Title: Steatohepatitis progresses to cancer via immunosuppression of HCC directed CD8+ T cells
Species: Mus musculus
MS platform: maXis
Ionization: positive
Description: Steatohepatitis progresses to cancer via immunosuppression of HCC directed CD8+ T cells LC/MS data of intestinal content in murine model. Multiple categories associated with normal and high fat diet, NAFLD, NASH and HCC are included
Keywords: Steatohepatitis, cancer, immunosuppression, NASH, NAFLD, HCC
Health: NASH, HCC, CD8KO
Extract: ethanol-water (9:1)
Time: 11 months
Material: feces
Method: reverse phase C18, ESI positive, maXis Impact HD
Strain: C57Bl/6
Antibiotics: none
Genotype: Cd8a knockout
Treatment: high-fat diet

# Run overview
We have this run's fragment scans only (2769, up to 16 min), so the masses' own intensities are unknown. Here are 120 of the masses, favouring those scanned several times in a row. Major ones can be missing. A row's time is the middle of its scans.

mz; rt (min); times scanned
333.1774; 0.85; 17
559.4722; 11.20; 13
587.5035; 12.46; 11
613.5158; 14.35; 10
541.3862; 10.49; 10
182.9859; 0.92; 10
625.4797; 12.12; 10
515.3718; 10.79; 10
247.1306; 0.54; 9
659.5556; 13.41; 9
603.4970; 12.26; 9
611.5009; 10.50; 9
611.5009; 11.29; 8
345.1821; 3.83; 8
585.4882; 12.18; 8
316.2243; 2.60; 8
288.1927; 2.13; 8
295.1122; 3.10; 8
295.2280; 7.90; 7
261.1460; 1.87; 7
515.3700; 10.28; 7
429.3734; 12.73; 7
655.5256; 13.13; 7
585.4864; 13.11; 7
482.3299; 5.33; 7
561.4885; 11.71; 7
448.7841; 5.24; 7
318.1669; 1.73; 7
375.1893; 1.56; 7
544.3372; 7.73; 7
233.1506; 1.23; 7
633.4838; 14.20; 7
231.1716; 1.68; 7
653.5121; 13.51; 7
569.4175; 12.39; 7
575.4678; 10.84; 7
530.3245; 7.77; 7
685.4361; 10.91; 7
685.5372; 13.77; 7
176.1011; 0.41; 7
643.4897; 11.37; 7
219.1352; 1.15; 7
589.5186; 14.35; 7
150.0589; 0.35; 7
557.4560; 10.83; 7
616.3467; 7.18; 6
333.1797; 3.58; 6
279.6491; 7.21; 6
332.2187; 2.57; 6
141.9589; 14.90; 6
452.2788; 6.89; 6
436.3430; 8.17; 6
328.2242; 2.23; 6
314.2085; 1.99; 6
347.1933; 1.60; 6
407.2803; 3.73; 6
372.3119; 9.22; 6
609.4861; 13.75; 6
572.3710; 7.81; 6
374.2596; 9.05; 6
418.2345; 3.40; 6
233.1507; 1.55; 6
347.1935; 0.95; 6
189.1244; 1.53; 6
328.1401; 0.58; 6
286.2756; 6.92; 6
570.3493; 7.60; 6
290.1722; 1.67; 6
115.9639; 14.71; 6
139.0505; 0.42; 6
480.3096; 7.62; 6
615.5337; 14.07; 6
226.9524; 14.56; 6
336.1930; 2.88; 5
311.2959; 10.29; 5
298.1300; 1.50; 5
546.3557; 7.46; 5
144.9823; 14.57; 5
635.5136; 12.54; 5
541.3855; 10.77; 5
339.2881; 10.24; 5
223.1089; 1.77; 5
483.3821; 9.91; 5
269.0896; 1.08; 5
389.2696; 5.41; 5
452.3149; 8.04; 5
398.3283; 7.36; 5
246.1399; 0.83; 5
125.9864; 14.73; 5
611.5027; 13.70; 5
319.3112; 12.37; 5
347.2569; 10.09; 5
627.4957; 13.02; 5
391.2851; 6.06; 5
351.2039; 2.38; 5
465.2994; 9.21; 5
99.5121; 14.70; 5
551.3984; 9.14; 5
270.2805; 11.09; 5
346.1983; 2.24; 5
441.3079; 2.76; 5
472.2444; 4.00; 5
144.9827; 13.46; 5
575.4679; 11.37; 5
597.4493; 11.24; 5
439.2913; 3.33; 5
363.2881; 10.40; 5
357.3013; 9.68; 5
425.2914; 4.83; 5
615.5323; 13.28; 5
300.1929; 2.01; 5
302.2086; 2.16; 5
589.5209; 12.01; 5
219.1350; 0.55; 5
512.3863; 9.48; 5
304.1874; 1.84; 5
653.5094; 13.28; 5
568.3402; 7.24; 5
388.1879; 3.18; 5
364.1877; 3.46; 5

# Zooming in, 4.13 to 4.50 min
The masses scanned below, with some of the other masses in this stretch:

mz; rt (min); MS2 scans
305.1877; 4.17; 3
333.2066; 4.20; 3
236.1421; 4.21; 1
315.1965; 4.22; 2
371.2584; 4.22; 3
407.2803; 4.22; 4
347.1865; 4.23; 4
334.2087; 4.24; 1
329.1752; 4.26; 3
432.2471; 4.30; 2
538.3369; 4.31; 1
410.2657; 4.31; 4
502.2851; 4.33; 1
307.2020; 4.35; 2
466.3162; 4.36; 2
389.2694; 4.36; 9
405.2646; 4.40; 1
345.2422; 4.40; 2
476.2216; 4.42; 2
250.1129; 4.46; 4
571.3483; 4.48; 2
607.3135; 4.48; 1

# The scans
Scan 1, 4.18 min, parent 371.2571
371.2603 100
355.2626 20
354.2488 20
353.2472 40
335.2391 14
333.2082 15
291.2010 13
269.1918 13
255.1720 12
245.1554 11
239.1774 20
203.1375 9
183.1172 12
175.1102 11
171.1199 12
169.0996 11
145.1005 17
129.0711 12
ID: Composition C24H35O3+; not identified further. (p = 0.96). Likely class: Steroids and steroid derivatives. A better scan would help confirm this.
Peak formulas, by exact mass:
  m/z 371.2603 C24H35O3+ precursor
  m/z 353.2472 C24H33O2+ (loss of H2O)
  m/z 335.2391 C24H31O+ (loss of 2 H2O)
  m/z 269.1918 C19H25O+
  m/z 255.1720 C18H23O+
  m/z 245.1554 C16H21O2+
  m/z 239.1774 C18H23+
  m/z 183.1172 C14H15+
  m/z 175.1102 C12H15O+
  m/z 169.0996 C13H13+
  m/z 145.1005 C11H13+
  m/z 129.0711 C10H9+

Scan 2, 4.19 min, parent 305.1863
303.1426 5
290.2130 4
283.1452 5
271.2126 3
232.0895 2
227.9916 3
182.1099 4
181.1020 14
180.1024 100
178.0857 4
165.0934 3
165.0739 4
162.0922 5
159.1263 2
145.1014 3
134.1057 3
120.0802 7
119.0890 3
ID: Likely formula C17H24N2O3 ([M+H]+, ion C17H25N2O3+). (p = 0.76).
Candidates for C17H24N2O3 [M+H]+, with the chance of each:
  methyl (2S)-2-(cyclohexylcarbamoylamino)-3-phenylpropanoate, COC(=O)C(Cc1ccccc1)NC(=O)NC1CCCCC1, p=62%
  not listed, p=38%
Peak formulas, by exact mass:
  m/z 181.1020 C14H13+
  m/z 180.1024 C10H14NO2+
  m/z 162.0922 C10H12NO+
  m/z 120.0802 C8H10N+

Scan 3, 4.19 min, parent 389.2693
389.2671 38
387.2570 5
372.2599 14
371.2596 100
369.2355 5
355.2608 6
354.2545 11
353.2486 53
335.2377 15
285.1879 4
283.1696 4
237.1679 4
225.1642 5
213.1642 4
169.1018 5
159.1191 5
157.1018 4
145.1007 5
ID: Composition C24H37O4+; not identified further. (p = 1.00). Likely class: Steroids and steroid derivatives.
Peak formulas, by exact mass:
  m/z 389.2671 C24H37O4+ precursor
  m/z 371.2596 C24H35O3+ (loss of H2O)
  m/z 353.2486 C24H33O2+ (loss of 2 H2O)
  m/z 335.2377 C24H31O+ (loss of 3 H2O)
  m/z 285.1879 C19H25O2+
  m/z 225.1642 C17H21+
  m/z 169.1018 C13H13+
  m/z 145.1007 C11H13+

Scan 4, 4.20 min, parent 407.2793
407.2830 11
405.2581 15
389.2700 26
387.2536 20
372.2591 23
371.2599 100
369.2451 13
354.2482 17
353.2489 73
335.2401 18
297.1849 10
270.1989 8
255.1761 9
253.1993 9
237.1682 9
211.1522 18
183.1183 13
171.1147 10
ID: Tentatively 3-Dehydrocholic acid, CC(CCC(=O)O)C1CCC2C3C(O)CC4CC(=O)CCC4(C)C3CC(O)C12C or a related isomer (C24H38O5, [M+H]+). (p = 0.51). Likely class: Steroids and steroid derivatives.
Candidates for C24H38O5 [M+H]+, with the chance of each:
  3-Dehydrocholic acid, CC(CCC(=O)O)C1CCC2C3C(O)CC4CC(=O)CCC4(C)C3CC(O)C12C, p=24%
  not listed, p=76%
Peak formulas, by exact mass:
  m/z 407.2830 C24H39O5+ precursor
  m/z 389.2700 C24H37O4+ (loss of H2O)
  m/z 371.2599 C24H35O3+ (loss of 2 H2O)
  m/z 353.2489 C24H33O2+ (loss of 3 H2O)
  m/z 335.2401 C24H31O+
  m/z 237.1682 C11H25O5+
  m/z 183.1183 C14H15+

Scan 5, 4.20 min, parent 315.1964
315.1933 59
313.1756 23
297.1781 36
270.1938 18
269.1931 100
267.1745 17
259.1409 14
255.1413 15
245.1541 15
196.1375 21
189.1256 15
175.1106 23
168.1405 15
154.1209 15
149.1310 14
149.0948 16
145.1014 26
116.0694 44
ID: Composition C20H27O3+; not identified further. Some main peaks are unassigned, so the spectrum may be mixed.

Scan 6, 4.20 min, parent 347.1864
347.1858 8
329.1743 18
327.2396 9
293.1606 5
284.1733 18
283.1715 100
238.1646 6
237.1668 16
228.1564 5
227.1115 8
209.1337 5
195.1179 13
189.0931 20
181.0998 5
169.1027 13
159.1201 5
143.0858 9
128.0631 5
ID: Composition C20H27O5+; not identified further. (p = 0.97).
Peak formulas, by exact mass:
  m/z 347.1858 C20H27O5+ precursor
  m/z 329.1743 C20H25O4+ (loss of H2O)
  m/z 283.1715 C19H23O2+ (loss of CH2O2 + H2O)
  m/z 209.1337 C16H17+
  m/z 195.1179 C15H15+
  m/z 189.0931 C12H13O2+
  m/z 181.0998 C14H13+
  m/z 169.1027 C13H13+
  m/z 143.0858 C11H11+

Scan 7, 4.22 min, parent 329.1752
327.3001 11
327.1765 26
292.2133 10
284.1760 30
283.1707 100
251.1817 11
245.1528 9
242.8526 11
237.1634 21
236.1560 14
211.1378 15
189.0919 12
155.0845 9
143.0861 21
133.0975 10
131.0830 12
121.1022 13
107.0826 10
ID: Composition C20H25O4+; not identified further. (p = 0.98).
Peak formulas, by exact mass:
  m/z 283.1707 C19H23O2+ (loss of CH2O2)
  m/z 251.1817 C19H23+ (loss of CH2O4)
  m/z 245.1528 C16H21O2+ (loss of C4H4O2)
  m/z 237.1634 C18H21+ (loss of C2H4O4)
  m/z 189.0919 C12H13O2+
  m/z 155.0845 C12H11+
  m/z 143.0861 C11H11+
  m/z 121.1022 C9H13+

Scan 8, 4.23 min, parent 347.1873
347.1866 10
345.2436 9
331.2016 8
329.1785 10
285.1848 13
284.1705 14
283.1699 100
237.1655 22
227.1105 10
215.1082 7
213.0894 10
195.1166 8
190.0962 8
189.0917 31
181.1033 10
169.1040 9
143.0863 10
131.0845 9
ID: Tentative composition C20H27O5+. (p = 0.88).
Candidates for C20H26O5 [M+H]+, with the chance of each:
  1beta-methyl-gibberellin A4, C=C1CC23CC1CCC2C12OC(=O)C(C)(C(O)CC1C)C2C3C(=O)O, p=21%
  C=C1C2CCC3C4(C)CCC(O)C(C)(C(=O)O)C4C4C(=O)OC1C43C2, p=4%
  Gibberellin A64, C=C1C2CCC3C45CCCC(C)(C(=O)OC4)C5C(C(=O)O)C3(C2)C1O, p=4%
  not listed, p=71%
Peak formulas, by exact mass:
  m/z 347.1866 C20H27O5+ precursor
  m/z 329.1785 C20H25O4+ (loss of H2O)
  m/z 285.1848 C19H25O2+ (loss of CH2O3)
  m/z 283.1699 C19H23O2+ (loss of CH2O2 + H2O)
  m/z 237.1655 C18H21+
  m/z 215.1082 C14H15O2+
  m/z 213.0894 C14H13O2+
  m/z 195.1166 C15H15+
  m/z 189.0917 C12H13O2+
  m/z 181.1033 C14H13+
  m/z 143.0863 C11H11+
  m/z 131.0845 C10H11+

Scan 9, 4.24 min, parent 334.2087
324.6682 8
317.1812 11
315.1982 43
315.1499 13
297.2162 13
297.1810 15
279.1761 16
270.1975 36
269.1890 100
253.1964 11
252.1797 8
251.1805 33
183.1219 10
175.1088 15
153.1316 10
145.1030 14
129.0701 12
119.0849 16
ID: Tentative composition C20H29O4+. What was isolated is the M+1 isotope of that ion. (p = 0.85)

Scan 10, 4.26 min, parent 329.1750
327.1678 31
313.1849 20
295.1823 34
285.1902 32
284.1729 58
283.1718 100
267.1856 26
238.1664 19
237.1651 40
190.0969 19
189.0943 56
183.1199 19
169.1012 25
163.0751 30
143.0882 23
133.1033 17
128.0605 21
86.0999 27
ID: Tentative composition C20H25O4+. Some main peaks are unassigned, so the spectrum may be mixed.

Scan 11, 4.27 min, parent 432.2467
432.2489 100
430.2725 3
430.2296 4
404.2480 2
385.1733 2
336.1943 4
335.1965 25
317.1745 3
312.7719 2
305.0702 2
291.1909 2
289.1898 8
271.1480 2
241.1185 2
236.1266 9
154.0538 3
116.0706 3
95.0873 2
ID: Tentative composition C21H35N3NaO5+. A better scan would help confirm this. (p = 0.69).
Peak formulas, by exact mass:
  m/z 432.2489 C21H35N3NaO5+ precursor
  m/z 404.2480 C20H35N3NaO4+ (loss of CO)
  m/z 116.0706 C5H10NO2+
  m/z 95.0873 C7H11+

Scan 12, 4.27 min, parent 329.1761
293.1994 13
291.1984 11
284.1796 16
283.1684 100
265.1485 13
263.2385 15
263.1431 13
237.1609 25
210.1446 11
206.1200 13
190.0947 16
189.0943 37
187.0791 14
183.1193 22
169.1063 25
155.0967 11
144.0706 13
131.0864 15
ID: Composition C20H25O4+; not identified further. Some main peaks are unassigned, so the spectrum may be mixed.

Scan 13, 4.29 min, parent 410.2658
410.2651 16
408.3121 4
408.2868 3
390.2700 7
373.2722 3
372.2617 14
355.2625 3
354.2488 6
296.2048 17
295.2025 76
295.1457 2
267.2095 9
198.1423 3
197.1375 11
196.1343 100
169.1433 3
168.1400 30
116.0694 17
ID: Likely formula C21H35N3O5 ([M+H]+, ion C21H36N3O5+). (p = 0.98). Likely class: Carboxylic acids and derivatives.
Peak formulas, by exact mass:
  m/z 410.2651 C21H36N3O5+ precursor
  m/z 295.2025 C16H27N2O3+
  m/z 196.1343 C11H18NO2+
  m/z 168.1400 C10H18NO+
  m/z 116.0694 C5H10NO2+

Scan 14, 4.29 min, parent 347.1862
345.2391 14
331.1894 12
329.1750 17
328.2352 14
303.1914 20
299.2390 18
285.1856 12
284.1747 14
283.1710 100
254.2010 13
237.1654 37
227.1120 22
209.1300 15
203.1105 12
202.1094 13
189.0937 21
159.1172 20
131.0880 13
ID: Likely formula C20H26O5 ([M+H]+, ion C20H27O5+).

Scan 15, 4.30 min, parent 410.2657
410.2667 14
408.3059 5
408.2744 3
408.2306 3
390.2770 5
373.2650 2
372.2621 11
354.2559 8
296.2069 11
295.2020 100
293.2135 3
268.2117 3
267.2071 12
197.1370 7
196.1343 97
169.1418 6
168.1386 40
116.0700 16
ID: Likely formula C21H35N3O5 ([M+H]+, ion C21H36N3O5+). (p = 0.98). Likely class: Carboxylic acids and derivatives.
Peak formulas, by exact mass:
  m/z 410.2667 C21H36N3O5+ precursor
  m/z 295.2020 C16H27N2O3+
  m/z 267.2071 C15H27N2O2+
  m/z 196.1343 C11H18NO2+
  m/z 168.1386 C10H18NO+
  m/z 116.0700 C5H10NO2+

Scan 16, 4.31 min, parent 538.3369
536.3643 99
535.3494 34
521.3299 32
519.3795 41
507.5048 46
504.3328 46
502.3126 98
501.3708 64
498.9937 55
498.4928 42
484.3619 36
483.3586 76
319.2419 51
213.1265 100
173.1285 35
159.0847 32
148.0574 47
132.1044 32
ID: Tentative composition C29H48NO8+. A better scan would help confirm this.

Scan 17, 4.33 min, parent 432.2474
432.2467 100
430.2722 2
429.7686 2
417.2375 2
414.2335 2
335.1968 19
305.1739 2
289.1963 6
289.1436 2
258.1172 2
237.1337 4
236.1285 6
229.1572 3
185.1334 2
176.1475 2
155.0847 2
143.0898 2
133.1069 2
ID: Elutes with scan 13, and together they fit one molecule, C21H35N3O5, as [M+H]+ there and [M+Na]+ here. That would make the ion C21H35N3NaO5+.
Peak formulas, by exact mass:
  m/z 432.2467 C21H35N3NaO5+ precursor
  m/z 414.2335 C21H33N3NaO4+ (loss of H2O)
  m/z 236.1285 C13H18NO3+
  m/z 185.1334 C14H17+

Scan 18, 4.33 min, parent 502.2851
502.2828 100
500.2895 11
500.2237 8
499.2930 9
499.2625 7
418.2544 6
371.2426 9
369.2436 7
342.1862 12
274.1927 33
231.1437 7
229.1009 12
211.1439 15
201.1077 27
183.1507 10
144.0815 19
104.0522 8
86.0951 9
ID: Tentative composition C26H40N5O3S+. A better scan would help confirm this. (p = 0.73).
Peak formulas, by exact mass:
  m/z 502.2828 C26H40N5O3S+ precursor
  m/z 418.2544 C23H36N3O2S+ (loss of C3H4N2O)
  m/z 211.1439 C11H19N2O2+
  m/z 201.1077 C9H17N2OS+
  m/z 183.1507 C10H19N2O+
  m/z 144.0815 C10H10N+
  m/z 104.0522 C4H10NS+
  m/z 86.0951 C5H12N+

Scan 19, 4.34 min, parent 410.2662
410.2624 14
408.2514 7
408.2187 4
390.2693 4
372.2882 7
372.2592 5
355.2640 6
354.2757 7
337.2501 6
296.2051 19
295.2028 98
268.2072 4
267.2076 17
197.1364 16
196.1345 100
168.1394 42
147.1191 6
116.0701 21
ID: Likely formula C21H35N3O5 ([M+H]+, ion C21H36N3O5+). (p = 0.96). Likely class: Carboxylic acids and derivatives.
Peak formulas, by exact mass:
  m/z 410.2624 C21H36N3O5+ precursor
  m/z 354.2757 C19H36N3O3+ (loss of C2O2)
  m/z 337.2501 C19H33N2O3+ (loss of C2H3NO2)
  m/z 295.2028 C16H27N2O3+
  m/z 267.2076 C15H27N2O2+
  m/z 196.1345 C11H18NO2+
  m/z 168.1394 C10H18NO+
  m/z 116.0701 C5H10NO2+

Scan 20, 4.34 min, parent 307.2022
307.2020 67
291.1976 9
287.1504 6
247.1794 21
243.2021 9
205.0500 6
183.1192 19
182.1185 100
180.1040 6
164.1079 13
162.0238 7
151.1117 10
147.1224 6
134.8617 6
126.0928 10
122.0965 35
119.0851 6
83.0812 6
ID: Likely formula C17H26N2O3 ([M+H]+, ion C17H27N2O3+). A better scan would help confirm this. (p = 0.74).
Peak formulas, by exact mass:
  m/z 307.2020 C17H27N2O3+ precursor
  m/z 247.1794 C15H23N2O+ (loss of C2H4O2)
  m/z 182.1185 C10H16NO2+
  m/z 180.1040 C10H14NO2+
  m/z 164.1079 C10H14NO+
  m/z 151.1117 C10H15O+
  m/z 126.0928 C7H12NO+
  m/z 122.0965 C8H12N+
  m/z 119.0851 C9H11+

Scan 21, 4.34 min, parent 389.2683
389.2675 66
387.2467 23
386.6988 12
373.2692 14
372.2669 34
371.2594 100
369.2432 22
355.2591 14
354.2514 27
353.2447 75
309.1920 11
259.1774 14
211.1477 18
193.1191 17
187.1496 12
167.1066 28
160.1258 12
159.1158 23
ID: Tentative composition C24H37O4+. (p = 0.86). Likely class: Steroids and steroid derivatives.
Candidates for C24H36O4 [M+H]+, with the chance of each:
  3,12-Diketocholanic acid, CC(CCC(=O)O)C1CCC2C3CCC4CC(=O)CCC4(C)C3CC(=O)C12C, p=10%
  not listed, p=90%
Peak formulas, by exact mass:
  m/z 389.2675 C24H37O4+ precursor
  m/z 371.2594 C24H35O3+ (loss of H2O)
  m/z 353.2447 C24H33O2+ (loss of 2 H2O)
  m/z 211.1477 C16H19+
  m/z 187.1496 C14H19+
  m/z 167.1066 C10H15O2+
  m/z 159.1158 C12H15+

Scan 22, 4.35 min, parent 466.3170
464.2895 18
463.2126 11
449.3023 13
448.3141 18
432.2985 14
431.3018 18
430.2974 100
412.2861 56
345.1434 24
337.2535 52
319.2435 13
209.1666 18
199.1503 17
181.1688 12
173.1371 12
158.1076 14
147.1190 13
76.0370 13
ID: Tentatively glycocholic acid, CC(CCC(=O)NCC(=O)O)C1CCC2C3C(O)CC4CC(O)CCC4(C)C3CC(O)C12C or a related isomer (C26H43NO6, [M+H]+). (p = 0.58). Likely class: Steroids and steroid derivatives.
Peak formulas, by exact mass:
  m/z 430.2974 C26H40NO4+ (loss of 2 H2O)
  m/z 412.2861 C26H38NO3+ (loss of 3 H2O)
  m/z 337.2535 C24H33O+
  m/z 319.2435 C24H31+
  m/z 199.1503 C15H19+

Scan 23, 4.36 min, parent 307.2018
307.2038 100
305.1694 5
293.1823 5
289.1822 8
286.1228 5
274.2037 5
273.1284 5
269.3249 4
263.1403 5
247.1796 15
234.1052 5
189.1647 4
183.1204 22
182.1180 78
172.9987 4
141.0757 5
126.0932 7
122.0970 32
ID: Likely formula C17H26N2O3 ([M+H]+, ion C17H27N2O3+). A better scan would help confirm this. (p = 0.73).
Peak formulas, by exact mass:
  m/z 307.2038 C17H27N2O3+ precursor
  m/z 263.1403 C14H19N2O3+ (loss of C3H8)
  m/z 247.1796 C15H23N2O+ (loss of C2H4O2)
  m/z 189.1647 C14H21+
  m/z 182.1180 C10H16NO2+
  m/z 126.0932 C7H12NO+
  m/z 122.0970 C8H12N+

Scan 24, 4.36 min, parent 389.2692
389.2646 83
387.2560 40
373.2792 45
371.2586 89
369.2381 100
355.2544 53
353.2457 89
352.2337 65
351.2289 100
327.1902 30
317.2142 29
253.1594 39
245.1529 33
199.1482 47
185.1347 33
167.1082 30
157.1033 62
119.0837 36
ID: Tentative composition C24H37O4+.

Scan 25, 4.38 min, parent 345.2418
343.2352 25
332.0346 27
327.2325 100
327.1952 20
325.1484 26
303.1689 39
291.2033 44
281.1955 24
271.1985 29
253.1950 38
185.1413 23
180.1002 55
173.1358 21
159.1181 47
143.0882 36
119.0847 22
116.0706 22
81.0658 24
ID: Mass differences fit H2O to 327.2325. Small ions: 116.0706 C5H10NO2+.

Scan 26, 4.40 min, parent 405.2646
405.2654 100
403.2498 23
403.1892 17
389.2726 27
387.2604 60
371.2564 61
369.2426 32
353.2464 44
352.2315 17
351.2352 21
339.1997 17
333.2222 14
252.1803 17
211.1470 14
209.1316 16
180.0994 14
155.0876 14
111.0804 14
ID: Tentative composition C24H37O5+.

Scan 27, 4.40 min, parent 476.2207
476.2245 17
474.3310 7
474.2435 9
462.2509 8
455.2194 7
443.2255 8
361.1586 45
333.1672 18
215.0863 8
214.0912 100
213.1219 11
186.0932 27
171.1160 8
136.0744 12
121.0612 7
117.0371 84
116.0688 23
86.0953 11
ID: Small ions: 86.0953 C5H12N+.

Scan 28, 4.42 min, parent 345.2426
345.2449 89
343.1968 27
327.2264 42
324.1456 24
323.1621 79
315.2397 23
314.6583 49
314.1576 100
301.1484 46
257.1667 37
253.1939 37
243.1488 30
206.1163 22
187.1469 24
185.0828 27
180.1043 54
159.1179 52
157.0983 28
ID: Tentative composition C22H33O3+. Some main peaks are unassigned, so the spectrum may be mixed.

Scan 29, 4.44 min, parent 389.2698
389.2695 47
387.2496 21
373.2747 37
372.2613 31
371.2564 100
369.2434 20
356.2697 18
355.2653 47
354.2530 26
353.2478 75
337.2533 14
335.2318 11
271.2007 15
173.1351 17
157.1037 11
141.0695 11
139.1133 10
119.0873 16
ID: Tentative composition C24H37O4+.

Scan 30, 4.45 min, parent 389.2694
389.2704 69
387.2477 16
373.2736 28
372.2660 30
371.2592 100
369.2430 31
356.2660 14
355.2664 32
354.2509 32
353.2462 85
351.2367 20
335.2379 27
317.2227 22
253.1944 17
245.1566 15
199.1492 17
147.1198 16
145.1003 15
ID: Composition C24H37O4+; not identified further. (p = 1.00). Likely class: Steroids and steroid derivatives.
Peak formulas, by exact mass:
  m/z 389.2704 C24H37O4+ precursor
  m/z 371.2592 C24H35O3+ (loss of H2O)
  m/z 353.2462 C24H33O2+ (loss of 2 H2O)
  m/z 335.2379 C24H31O+ (loss of 3 H2O)
  m/z 253.1944 C19H25+
  m/z 199.1492 C15H19+
  m/z 145.1003 C11H13+

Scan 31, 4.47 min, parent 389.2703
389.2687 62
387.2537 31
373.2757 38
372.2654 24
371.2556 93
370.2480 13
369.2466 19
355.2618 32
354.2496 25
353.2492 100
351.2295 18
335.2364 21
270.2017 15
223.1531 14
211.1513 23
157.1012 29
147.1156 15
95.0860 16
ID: Composition C24H37O4+; not identified further. (p = 0.97). Likely class: Steroids and steroid derivatives.
Peak formulas, by exact mass:
  m/z 389.2687 C24H37O4+ precursor
  m/z 371.2556 C24H35O3+ (loss of H2O)
  m/z 353.2492 C24H33O2+ (loss of 2 H2O)
  m/z 335.2364 C24H31O+ (loss of 3 H2O)
  m/z 157.1012 C12H13+
  m/z 147.1156 C11H15+
  m/z 95.0860 C7H11+

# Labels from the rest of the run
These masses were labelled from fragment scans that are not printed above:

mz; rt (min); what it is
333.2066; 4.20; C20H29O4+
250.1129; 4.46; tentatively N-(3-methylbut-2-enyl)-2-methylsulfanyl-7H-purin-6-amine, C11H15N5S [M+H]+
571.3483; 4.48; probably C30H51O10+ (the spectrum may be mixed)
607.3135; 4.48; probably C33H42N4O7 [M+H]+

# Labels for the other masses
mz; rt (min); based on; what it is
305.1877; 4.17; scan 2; probably C17H24N2O3 [M+H]+
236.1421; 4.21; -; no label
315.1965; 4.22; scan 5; probably C20H27O3+ (the spectrum may be mixed)
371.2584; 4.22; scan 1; probably C24H35O3+
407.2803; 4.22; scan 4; tentatively 3-Dehydrocholic acid or an isomer, C24H38O5 [M+H]+
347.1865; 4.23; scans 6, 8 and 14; probably C20H26O5 [M+H]+
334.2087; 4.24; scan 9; perhaps an isotope peak of C20H29O4+
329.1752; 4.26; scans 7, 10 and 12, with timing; probably [M+H-H2O]+ of the molecule that gives 347.1865 (C20H26O5)
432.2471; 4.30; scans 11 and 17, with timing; probably [M+Na]+ of the molecule that gives 410.2657 (C21H35N3O5)
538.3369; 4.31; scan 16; tentatively C29H48NO8+
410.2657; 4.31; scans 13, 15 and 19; probably C21H35N3O5 [M+H]+
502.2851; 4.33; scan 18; tentatively C26H40N5O3S+
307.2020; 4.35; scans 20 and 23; probably C17H26N2O3 [M+H]+
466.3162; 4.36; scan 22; tentatively glycocholic acid or an isomer, C26H43NO6 [M+H]+
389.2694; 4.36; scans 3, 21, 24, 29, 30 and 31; C24H37O4+
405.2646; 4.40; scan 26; tentatively C24H37O5+
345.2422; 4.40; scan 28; tentatively C22H33O3+ (the spectrum may be mixed)
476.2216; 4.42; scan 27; no label

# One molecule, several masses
- At 4.23 min, 2 masses probably come from one molecule, C20H26O5: 347.1865 [M+H]+ and 329.1752 [M+H-H2O]+.
- At 4.31 min, 2 masses probably come from one molecule, C21H35N3O5: 410.2657 [M+H]+ and 432.2471 [M+Na]+.